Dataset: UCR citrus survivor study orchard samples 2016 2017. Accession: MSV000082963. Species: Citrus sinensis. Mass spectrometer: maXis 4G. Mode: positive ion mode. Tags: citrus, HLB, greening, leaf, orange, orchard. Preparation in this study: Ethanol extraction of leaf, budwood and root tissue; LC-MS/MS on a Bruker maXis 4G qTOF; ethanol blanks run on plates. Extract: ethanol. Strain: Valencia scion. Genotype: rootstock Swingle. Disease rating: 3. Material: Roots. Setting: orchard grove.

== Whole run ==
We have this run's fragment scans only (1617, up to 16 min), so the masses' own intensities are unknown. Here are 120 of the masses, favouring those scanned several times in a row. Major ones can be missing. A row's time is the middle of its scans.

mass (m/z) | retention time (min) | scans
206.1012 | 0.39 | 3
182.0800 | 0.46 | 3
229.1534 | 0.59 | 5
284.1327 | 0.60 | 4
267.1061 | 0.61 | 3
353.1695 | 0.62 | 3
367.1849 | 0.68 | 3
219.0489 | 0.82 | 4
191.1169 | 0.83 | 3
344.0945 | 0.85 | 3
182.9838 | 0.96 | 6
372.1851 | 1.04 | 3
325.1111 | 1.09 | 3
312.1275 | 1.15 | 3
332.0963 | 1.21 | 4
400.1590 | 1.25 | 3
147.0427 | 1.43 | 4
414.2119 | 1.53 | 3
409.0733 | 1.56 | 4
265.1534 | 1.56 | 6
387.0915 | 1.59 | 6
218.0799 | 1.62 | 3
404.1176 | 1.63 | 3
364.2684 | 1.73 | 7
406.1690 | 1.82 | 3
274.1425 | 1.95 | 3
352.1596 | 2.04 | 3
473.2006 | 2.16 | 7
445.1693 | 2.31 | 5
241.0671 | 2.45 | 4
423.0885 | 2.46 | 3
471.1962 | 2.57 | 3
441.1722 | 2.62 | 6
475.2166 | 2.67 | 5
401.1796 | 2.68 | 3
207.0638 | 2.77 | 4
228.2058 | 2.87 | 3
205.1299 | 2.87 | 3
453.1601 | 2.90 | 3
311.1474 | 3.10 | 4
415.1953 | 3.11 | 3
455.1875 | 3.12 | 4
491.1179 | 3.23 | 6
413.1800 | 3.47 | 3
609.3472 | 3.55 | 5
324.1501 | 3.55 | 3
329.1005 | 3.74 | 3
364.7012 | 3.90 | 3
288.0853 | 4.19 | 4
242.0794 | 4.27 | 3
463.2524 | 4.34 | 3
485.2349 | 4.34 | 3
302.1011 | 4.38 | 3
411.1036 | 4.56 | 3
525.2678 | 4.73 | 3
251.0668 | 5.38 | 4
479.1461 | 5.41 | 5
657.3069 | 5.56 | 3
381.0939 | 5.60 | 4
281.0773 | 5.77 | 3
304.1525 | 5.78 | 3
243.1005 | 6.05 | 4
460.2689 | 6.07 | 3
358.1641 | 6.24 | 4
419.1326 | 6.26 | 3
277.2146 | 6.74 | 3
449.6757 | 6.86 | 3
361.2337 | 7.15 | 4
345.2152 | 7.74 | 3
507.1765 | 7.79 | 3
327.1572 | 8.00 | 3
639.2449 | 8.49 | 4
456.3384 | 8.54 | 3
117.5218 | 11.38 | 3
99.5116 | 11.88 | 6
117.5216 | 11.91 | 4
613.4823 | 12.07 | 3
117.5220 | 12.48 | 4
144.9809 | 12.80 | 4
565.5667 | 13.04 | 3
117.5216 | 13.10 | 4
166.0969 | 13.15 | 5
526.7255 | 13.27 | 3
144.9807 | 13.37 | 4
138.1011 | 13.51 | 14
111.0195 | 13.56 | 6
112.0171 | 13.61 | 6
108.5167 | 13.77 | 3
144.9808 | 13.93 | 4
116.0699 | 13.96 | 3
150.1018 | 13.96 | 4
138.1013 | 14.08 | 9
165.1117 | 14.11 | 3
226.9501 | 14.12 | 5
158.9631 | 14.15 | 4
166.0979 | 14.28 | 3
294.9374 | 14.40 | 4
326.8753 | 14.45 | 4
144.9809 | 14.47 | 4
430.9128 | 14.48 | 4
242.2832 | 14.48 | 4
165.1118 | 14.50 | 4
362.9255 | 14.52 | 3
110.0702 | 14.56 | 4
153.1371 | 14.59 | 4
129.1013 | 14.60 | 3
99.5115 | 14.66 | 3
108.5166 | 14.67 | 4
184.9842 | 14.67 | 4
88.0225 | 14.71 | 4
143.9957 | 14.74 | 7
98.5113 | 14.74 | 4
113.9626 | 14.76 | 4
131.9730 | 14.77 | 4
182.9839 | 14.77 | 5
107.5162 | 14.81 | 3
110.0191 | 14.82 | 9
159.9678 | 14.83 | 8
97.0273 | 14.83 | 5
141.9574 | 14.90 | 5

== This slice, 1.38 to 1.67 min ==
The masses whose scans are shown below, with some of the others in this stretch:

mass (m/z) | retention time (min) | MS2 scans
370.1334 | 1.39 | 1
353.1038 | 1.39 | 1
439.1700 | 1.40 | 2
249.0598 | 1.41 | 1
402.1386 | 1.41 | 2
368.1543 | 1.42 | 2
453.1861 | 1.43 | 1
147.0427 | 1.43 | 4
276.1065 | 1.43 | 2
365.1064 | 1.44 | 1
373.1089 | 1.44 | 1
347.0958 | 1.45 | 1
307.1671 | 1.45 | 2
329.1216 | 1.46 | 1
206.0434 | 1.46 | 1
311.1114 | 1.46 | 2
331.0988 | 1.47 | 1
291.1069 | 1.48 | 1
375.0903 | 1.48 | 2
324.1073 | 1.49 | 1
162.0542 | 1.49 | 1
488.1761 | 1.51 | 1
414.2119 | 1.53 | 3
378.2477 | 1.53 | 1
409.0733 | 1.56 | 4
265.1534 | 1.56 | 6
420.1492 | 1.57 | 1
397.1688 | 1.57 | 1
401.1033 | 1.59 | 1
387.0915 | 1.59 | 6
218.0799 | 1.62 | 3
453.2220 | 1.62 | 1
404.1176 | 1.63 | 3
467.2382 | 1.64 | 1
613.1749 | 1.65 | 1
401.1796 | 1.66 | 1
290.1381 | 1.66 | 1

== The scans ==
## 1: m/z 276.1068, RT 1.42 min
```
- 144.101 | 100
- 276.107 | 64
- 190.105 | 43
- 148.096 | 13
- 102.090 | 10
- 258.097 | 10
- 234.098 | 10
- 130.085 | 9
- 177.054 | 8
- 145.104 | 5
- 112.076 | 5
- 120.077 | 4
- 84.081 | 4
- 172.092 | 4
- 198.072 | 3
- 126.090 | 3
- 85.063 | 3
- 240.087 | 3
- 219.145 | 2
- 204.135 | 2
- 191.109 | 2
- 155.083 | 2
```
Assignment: Ion formula C11H18NO7+; adduct and structure open. Confidence 1.00.
Peaks:
- 276.107 precursor
- 258.097 C11H16NO6+
- 234.098 C9H16NO6+
- 190.105 C8H16NO4+
- 177.054 C10H9O3+
- 148.096 C6H14NO3+
- 144.101 C7H14NO2+
- 130.085 C6H12NO2+
- 112.076 C6H10NO+
- 102.090 C5H12NO+

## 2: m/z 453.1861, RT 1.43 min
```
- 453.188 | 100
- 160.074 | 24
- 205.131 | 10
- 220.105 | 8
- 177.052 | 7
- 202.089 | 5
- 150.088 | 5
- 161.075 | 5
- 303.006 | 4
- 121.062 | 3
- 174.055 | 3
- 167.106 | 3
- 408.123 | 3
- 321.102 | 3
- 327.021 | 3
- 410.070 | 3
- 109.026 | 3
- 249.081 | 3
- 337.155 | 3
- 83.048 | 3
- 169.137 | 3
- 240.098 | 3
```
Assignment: Likely formula C21H28N2O9 ([M+H]+, ion C21H29N2O9+). A better scan would help confirm this. Confidence 0.90.
Peaks:
- 453.188 precursor
- 408.123 C19H22NO9+
- 240.098 C15H14NO2+
- 205.131 C12H17N2O+
- 177.052 C10H9O3+
- 174.055 C10H8NO2+
- 167.106 C10H15O2+
- 160.074 C10H10NO+
- 83.048 C5H7O+
Candidates for C21H28N2O9 [M+H]+, with the chance of each:
- 10% CN(C)CCc1c[nH]c2ccc(OC3OC(COC(=O)CC(=O)O)C(O)C(O)C3O)cc12 (in silico)
- 5% CN(C)CCc1c[nH]c2cccc(OC3OC(COC(=O)CC(=O)O)C(O)C(O)C3O)c12 (in silico)
- 85% other

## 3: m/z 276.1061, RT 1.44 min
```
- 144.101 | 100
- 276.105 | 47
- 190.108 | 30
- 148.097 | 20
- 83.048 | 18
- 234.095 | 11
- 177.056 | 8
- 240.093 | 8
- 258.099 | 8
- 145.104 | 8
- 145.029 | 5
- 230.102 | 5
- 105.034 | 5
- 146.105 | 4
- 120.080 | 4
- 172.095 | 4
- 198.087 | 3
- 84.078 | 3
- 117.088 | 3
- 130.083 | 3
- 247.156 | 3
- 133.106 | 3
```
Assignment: Likely formula C11H17NO7 ([M+H]+, ion C11H18NO7+). Confidence 0.91.
Peaks:
- 276.105 precursor
- 234.095 C9H16NO6+
- 230.102 C10H16NO5+
- 190.108 C8H16NO4+
- 144.101 C7H14NO2+
- 120.080 C8H10N+
- 105.034 C7H5O+
- 83.048 C5H7O+

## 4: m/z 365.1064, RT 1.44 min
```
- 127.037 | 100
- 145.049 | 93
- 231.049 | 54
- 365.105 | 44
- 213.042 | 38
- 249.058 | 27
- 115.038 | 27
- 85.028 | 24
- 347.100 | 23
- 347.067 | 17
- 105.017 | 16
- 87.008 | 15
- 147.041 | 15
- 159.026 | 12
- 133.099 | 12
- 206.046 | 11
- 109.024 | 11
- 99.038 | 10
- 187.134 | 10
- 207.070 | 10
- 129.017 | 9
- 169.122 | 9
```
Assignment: Best ion formula, uncertain: C14H21O11+. Confidence 0.83.
Peaks:
- 365.105 precursor
- 249.058 C9H13O8+
- 231.049 C9H11O7+
- 169.122 C10H17O2+
- 159.026 C6H7O5+
- 145.049 C6H9O4+
- 133.099 C10H13+
- 129.017 C5H5O4+
- 127.037 C6H7O3+
- 115.038 C5H7O3+
- 105.017 C3H5O4+
- 87.008 C3H3O3+
- 85.028 C4H5O2+

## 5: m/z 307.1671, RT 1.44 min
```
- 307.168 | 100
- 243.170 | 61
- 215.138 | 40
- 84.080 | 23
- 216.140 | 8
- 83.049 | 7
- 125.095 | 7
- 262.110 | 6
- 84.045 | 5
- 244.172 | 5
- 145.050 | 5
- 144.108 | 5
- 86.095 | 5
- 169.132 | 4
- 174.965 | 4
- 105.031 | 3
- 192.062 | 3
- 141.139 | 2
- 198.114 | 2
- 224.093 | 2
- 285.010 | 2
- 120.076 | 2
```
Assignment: Ranked ion formulas (unconfirmed): C13H27N2O4S+ 0.29. Low-mass fragments fit 86.095 C5H12N+, 84.080 C5H10N+, 84.045 C4H6NO+.

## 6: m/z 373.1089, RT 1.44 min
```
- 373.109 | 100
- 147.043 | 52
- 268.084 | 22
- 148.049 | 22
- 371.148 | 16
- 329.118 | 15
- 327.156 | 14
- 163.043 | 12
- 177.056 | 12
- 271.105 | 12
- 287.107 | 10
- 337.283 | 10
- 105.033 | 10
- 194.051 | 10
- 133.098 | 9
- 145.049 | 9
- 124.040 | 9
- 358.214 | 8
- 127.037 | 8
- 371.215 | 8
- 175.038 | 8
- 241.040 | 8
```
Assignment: Best ion formula, uncertain: C14H22NaO10+. A better scan would help confirm this. Confidence 0.80.
Peaks:
- 373.109 precursor
- 329.118 C13H22NaO8+
- 287.107 C11H20NaO7+
- 175.038 C10H7O3+
- 147.043 C9H7O2+
- 145.049 C6H9O4+
- 127.037 C6H7O3+
- 105.033 C7H5O+

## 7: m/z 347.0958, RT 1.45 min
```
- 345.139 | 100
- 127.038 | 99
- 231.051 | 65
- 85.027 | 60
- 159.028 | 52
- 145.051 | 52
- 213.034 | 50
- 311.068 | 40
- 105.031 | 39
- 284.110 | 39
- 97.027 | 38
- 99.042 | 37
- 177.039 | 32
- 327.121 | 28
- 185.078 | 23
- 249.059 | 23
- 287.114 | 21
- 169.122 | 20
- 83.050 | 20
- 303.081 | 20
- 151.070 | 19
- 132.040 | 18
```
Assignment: Best ion formula, uncertain: C14H19O10+. A better scan would help confirm this.

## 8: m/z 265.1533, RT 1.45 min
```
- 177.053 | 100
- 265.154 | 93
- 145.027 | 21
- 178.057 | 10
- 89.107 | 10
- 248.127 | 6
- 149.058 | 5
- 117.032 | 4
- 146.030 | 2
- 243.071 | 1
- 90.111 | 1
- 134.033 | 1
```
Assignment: Putatively Feruloylputrescine (C14H20N2O3, [M+H]+): COc1cc(C=CC(=O)NCCCCN)ccc1O. Compound class: Cinnamic acids and derivatives.
Peaks:
- 265.154 precursor
- 248.127 C14H18NO3+
- 177.053 C10H9O3+ feruloyl acylium
- 149.058 C9H9O2+ (*C=Cc1ccc(O)c(OC)c1)
- 145.027 C9H5O2+
- 117.032 C8H5O+
- 89.107 C4H13N2+ (*NCCCCN)

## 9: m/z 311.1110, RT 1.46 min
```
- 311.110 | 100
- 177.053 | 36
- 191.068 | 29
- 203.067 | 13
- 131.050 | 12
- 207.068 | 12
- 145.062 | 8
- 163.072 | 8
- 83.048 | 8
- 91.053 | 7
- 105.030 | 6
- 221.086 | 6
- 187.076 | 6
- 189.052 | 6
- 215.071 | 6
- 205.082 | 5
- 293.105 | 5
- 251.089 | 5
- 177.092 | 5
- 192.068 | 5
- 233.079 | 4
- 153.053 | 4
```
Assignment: Best ion formula, uncertain: C15H19O7+. Confidence 0.83.
Peaks:
- 311.110 precursor
- 251.089 C13H15O5+
- 233.079 C13H13O4+
- 191.068 C11H11O3+
- 189.052 C11H9O3+
- 177.053 C10H9O3+
- 153.053 C8H9O3+
- 145.062 C10H9O+
- 91.053 C7H7+
- 83.048 C5H7O+

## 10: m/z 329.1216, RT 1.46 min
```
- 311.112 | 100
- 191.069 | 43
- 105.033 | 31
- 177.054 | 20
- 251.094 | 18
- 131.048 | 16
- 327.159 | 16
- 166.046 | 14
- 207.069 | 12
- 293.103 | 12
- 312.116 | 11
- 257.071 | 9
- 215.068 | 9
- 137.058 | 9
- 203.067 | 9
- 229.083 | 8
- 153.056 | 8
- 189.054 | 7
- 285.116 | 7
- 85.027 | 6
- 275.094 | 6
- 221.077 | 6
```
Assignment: Likely formula C15H20O8 ([M+H]+, ion C15H21O8+). Confidence 0.79.
Peaks:
- 311.112 C15H19O7+
- 229.083 C14H13O3+
- 215.068 C13H11O3+
- 203.067 C12H11O3+
- 191.069 C11H11O3+
- 177.054 C10H9O3+
- 137.058 C8H9O2+
- 131.048 C9H7O+
- 105.033 C7H5O+
- 85.027 C4H5O2+

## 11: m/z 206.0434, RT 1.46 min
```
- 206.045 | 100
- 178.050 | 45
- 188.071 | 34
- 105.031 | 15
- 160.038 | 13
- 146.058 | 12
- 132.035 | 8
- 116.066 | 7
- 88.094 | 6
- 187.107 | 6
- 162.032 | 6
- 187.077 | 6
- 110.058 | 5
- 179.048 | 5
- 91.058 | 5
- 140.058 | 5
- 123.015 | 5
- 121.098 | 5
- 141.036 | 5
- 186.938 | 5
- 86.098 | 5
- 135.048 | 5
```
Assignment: Best ion formula, uncertain: C10H8NO4+.

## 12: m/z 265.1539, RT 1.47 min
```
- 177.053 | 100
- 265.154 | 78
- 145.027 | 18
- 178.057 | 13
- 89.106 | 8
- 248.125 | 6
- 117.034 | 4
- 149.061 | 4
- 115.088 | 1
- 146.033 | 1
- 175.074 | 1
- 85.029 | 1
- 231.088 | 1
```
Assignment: Level 2: Feruloylputrescine | C14H20N2O3 | [M+H]+ | COc1cc(C=CC(=O)NCCCCN)ccc1O Regioisomers cannot be ruled out by MS2.
Peaks:
- 265.154 precursor
- 248.125 C14H18NO3+
- 177.053 C10H9O3+ feruloyl acylium
- 145.027 C9H5O2+
- 117.034 C8H5O+
- 89.106 C4H13N2+ (*NCCCCN)

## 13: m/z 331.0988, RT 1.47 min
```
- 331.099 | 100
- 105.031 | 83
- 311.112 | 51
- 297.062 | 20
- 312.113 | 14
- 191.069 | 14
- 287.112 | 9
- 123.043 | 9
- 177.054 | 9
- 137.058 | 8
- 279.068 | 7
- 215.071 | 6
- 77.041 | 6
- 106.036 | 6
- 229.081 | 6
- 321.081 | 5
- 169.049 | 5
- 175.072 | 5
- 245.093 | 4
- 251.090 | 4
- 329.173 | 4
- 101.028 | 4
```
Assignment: Likely formula C12H20O9 ([M+Na]+, ion C12H20NaO9+). This ion alone may not settle the call. Confidence 0.87.
Peaks:
- 331.099 precursor
- 191.069 C11H11O3+
- 177.054 C10H9O3+
- 175.072 C9H12NaO2+
- 169.049 C8H9O4+
- 123.043 C7H7O2+

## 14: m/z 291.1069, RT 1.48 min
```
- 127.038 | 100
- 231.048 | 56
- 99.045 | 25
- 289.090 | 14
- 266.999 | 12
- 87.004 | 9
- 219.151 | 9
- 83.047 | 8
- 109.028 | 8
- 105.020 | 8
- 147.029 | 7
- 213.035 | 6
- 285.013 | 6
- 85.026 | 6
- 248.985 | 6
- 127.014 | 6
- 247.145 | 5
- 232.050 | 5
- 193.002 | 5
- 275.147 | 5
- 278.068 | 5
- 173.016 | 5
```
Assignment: Likely formula C12H18O8 ([M+H]+, ion C12H19O8+). Confidence 0.75.
Peaks:
- 231.048 C9H11O7+
- 147.029 C5H7O5+
- 127.038 C6H7O3+
- 109.028 C6H5O2+
- 99.045 C5H7O2+

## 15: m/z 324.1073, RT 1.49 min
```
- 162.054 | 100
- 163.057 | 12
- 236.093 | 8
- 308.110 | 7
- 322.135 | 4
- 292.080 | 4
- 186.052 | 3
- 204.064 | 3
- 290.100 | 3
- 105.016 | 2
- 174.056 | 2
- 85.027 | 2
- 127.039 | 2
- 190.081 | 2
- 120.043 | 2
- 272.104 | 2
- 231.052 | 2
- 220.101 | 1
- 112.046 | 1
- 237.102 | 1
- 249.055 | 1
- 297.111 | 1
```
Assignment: Likely formula C15H17NO7 ([M+H]+, ion C15H18NO7+). Confidence 0.84.
Peaks:
- 162.054 C9H8NO2+

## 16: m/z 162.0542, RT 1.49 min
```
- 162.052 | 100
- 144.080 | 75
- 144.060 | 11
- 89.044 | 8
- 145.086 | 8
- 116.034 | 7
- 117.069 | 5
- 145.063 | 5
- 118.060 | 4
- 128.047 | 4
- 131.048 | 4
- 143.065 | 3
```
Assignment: No confident match or formula.

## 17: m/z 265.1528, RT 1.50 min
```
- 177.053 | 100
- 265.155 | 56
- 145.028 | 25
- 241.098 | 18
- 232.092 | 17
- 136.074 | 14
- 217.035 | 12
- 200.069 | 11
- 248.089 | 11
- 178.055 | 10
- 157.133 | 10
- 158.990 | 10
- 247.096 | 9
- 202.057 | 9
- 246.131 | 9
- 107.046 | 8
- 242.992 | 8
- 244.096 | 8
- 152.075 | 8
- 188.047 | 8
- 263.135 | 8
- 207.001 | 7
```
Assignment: Best ion formula, uncertain: C14H21N2O3+. Confidence 0.60. Class: Cinnamic acids and derivatives.
Peaks:
- 265.155 precursor
- 177.053 C10H9O3+
- 157.133 C8H17N2O+
- 145.028 C9H5O2+
- 136.074 C8H10NO+
Candidates for C14H20N2O3 [M+H]+, with the chance of each:
- 20% Feruloylputrescine, COc1cc(C=CC(=O)NCCCCN)ccc1O
- 9% COc1ccc(C=CC(=O)NCCCCN)cc1O
- 71% other

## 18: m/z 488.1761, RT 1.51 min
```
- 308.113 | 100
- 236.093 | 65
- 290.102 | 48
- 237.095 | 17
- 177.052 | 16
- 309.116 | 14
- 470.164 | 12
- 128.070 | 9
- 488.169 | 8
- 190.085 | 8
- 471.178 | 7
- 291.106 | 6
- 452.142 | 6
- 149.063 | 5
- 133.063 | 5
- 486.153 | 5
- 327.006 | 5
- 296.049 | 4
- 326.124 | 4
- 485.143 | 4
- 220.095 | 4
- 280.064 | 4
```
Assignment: Likely formula C21H29NO12 ([M+H]+, ion C21H30NO12+). Confidence 0.82.
Peaks:
- 488.169 precursor
- 470.164 C21H28NO11+
- 308.113 C15H18NO6+
- 290.102 C15H16NO5+
- 280.064 C9H14NO9+
- 220.095 C12H14NO3+
- 190.085 C11H12NO2+
- 177.052 C10H9O3+
- 133.063 C9H9O+
- 128.070 C6H10NO2+

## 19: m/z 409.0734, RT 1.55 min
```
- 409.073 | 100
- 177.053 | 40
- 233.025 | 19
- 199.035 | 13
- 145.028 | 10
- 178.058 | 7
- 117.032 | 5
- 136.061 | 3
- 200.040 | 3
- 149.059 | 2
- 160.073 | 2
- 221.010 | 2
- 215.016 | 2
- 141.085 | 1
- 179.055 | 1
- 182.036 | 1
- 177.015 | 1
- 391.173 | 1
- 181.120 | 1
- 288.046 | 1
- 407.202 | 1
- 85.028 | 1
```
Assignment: [M+Na]+ of C16H18O11, probably O-Feruloylgalactaric acid, COc1cc(C=CC(=O)OC(C(=O)O)C(O)C(O)C(O)C(=O)O)ccc1O. Confidence 0.82. Class: Organooxygen compounds.
Peaks:
- 409.073 precursor
- 233.025 C6H10NaO8+
- 199.035 C10H8NaO3+
- 177.053 C10H9O3+ feruloyl acylium
- 149.059 C9H9O2+ (*C=Cc1ccc(O)c(OC)c1)
- 145.028 C9H5O2+
- 117.032 C8H5O+
Candidates for C16H18O11 [M+Na]+, with the chance of each:
- 82% O-Feruloylgalactaric acid, COc1cc(C=CC(=O)OC(C(=O)O)C(O)C(O)C(O)C(=O)O)ccc1O
- 18% other

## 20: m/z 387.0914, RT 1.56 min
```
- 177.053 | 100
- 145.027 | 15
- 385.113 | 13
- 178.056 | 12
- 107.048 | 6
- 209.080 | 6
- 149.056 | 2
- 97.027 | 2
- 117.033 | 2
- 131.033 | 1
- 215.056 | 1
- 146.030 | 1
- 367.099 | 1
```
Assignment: Comes out with scan 19, and together they fit one molecule, C16H18O11, as [M+Na]+ there and [M+H]+ here. That would make the ion C16H19O11+.
Peaks:
- 209.080 C11H13O4+
- 177.053 C10H9O3+
- 145.027 C9H5O2+
- 107.048 C7H7O+

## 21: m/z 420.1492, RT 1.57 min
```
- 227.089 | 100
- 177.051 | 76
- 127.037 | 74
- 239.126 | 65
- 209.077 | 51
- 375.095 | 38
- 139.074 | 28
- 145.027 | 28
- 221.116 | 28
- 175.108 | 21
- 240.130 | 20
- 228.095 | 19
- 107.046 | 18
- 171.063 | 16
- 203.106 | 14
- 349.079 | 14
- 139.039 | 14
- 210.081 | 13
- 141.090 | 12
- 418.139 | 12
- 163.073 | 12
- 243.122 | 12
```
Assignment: Best ion formula, uncertain: C17H26NO11+. Confidence 0.58.
Peaks:
- 243.122 C12H19O5+
- 239.126 C13H19O4+
- 227.089 C11H15O5+
- 221.116 C13H17O3+
- 203.106 C13H15O2+
- 171.063 C8H11O4+
- 163.073 C10H11O2+
- 145.027 C9H5O2+
- 141.090 C8H13O2+
- 139.074 C8H11O2+
- 139.039 C7H7O3+
- 127.037 C6H7O3+
Candidates for C17H22O11 [M+NH4]+, with the chance of each:
- 12% O=C(CCC(O)Cc1cc(O)cc(O)c1)OC1OC(C(=O)O)C(O)C(O)C1O
- 3% COC(=O)C1=COC(OC2OC(C(=O)O)C(O)C(O)C2O)C2C(CO)=CCC12
- 85% other

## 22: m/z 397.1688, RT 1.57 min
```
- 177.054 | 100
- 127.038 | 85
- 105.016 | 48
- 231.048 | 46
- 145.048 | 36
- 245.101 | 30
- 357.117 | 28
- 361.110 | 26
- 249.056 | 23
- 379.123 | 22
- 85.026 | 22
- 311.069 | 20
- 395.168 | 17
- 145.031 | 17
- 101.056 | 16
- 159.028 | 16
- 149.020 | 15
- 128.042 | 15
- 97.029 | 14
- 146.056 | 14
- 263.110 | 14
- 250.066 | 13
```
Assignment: Best ion formula, uncertain: C16H29O11+. Confidence 0.58.
Peaks:
- 263.110 C11H19O7+
- 249.056 C9H13O8+
- 245.101 C11H17O6+
- 177.054 C10H9O3+
- 159.028 C6H7O5+
- 145.048 C6H9O4+
- 127.038 C6H7O3+
- 105.016 C3H5O4+
- 97.029 C5H5O2+
Candidates for C16H28O11 [M+H]+, with the chance of each:
- 10% CC=CCOC1OC(CO)C(OC2OC(CO)C(O)C(O)C2O)C(O)C1O
- 9% CCC(=O)OCC1OC(OC2OC(CC)C(O)C(O)C2O)C(O)C(O)C1O
- 6% CCC(C)C(=O)OC1OC(COC2OCC(O)C(O)C2O)C(O)C(O)C1O
- 75% other

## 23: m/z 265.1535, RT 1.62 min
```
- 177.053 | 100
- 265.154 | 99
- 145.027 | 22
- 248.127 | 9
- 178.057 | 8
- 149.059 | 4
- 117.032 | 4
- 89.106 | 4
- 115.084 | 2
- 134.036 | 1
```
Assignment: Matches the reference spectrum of Feruloylputrescine. Formula C14H20N2O3, ion [M+H]+, structure COc1cc(C=CC(=O)NCCCCN)ccc1O.
Peaks:
- 265.154 precursor
- 248.127 C14H18NO3+
- 177.053 C10H9O3+ feruloyl acylium
- 149.059 C9H9O2+ (*C=Cc1ccc(O)c(OC)c1)
- 145.027 C9H5O2+
- 117.032 C8H5O+
- 115.084 C5H11N2O+ (*C(=O)NCCCCN)
- 89.106 C4H13N2+ (*NCCCCN)

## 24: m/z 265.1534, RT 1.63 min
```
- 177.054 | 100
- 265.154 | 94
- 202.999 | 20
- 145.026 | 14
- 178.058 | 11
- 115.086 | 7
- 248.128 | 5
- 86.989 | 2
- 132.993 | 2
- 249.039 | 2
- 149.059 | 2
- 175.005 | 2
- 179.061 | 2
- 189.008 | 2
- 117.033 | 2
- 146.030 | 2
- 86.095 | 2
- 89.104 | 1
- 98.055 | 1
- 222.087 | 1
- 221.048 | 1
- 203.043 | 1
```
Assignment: [M+H]+ of C14H20N2O3: Feruloylputrescine, COc1cc(C=CC(=O)NCCCCN)ccc1O. Confidence 0.96. Class: Cinnamic acids and derivatives.
Peaks:
- 265.154 precursor
- 248.128 C14H18NO3+
- 177.054 C10H9O3+ feruloyl acylium
- 145.026 C9H5O2+
- 115.086 C5H11N2O+ (*C(=O)NCCCCN)
Candidates for C14H20N2O3 [M+H]+, with the chance of each:
- 96% Feruloylputrescine, COc1cc(C=CC(=O)NCCCCN)ccc1O
- 4% other

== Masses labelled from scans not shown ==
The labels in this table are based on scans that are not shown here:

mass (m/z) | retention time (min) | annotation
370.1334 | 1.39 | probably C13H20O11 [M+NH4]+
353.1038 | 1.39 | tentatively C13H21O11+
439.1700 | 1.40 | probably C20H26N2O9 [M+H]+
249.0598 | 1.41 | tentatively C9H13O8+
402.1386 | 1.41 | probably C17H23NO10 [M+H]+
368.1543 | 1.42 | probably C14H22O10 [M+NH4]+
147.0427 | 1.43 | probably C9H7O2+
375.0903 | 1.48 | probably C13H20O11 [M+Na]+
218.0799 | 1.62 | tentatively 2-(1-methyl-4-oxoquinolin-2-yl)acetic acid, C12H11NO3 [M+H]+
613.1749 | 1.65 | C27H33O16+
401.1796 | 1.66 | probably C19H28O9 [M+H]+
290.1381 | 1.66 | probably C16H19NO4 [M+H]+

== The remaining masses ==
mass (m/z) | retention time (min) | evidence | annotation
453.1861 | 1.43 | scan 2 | probably C21H28N2O9 [M+H]+
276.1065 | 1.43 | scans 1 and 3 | probably C11H17NO7 [M+H]+
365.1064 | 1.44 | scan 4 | tentatively C14H21O11+
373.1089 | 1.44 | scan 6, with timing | probably [M+Na]+ of the molecule that gives 368.1543 (C14H22O10)
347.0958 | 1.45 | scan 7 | tentatively C14H19O10+
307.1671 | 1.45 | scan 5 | unassigned
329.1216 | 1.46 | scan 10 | probably C15H20O8 [M+H]+
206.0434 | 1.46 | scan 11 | tentatively C10H8NO4+
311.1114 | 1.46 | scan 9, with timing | probably [M+H-H2O]+ of the molecule that gives 329.1216 (C15H20O8)
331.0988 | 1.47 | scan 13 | probably C12H20O9 [M+Na]+
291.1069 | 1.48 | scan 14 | probably C12H18O8 [M+H]+
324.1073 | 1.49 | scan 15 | probably C15H17NO7 [M+H]+
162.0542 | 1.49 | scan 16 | unassigned
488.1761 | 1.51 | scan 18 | probably C21H29NO12 [M+H]+
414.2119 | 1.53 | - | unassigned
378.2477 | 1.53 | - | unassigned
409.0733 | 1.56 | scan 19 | likely O-Feruloylgalactaric acid, C16H18O11 [M+Na]+
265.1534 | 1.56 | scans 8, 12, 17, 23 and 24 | putatively Feruloylputrescine, C14H20N2O3 [M+H]+
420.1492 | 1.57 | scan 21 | tentatively C17H26NO11+
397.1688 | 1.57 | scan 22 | tentatively C16H29O11+
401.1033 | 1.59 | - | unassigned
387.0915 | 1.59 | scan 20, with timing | probably [M+H]+ of the molecule that gives 409.0733 (likely O-Feruloylgalactaric acid)
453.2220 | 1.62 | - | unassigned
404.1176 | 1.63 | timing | probably [M+NH4]+ of the molecule that gives 409.0733 (likely O-Feruloylgalactaric acid)
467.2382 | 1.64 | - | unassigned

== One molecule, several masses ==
- At 1.42 min, 2 masses probably come from one molecule, C14H22O10: 368.1543 [M+NH4]+ and 373.1089 [M+Na]+.
- At 1.46 min, 2 masses probably come from one molecule, C15H20O8: 329.1216 [M+H]+ and 311.1114 [M+H-H2O]+.
- At 1.56 min, 3 masses probably come from one molecule, likely O-Feruloylgalactaric acid (C16H18O11): 409.0733 [M+Na]+, 387.0915 [M+H]+ and 404.1176 [M+NH4]+.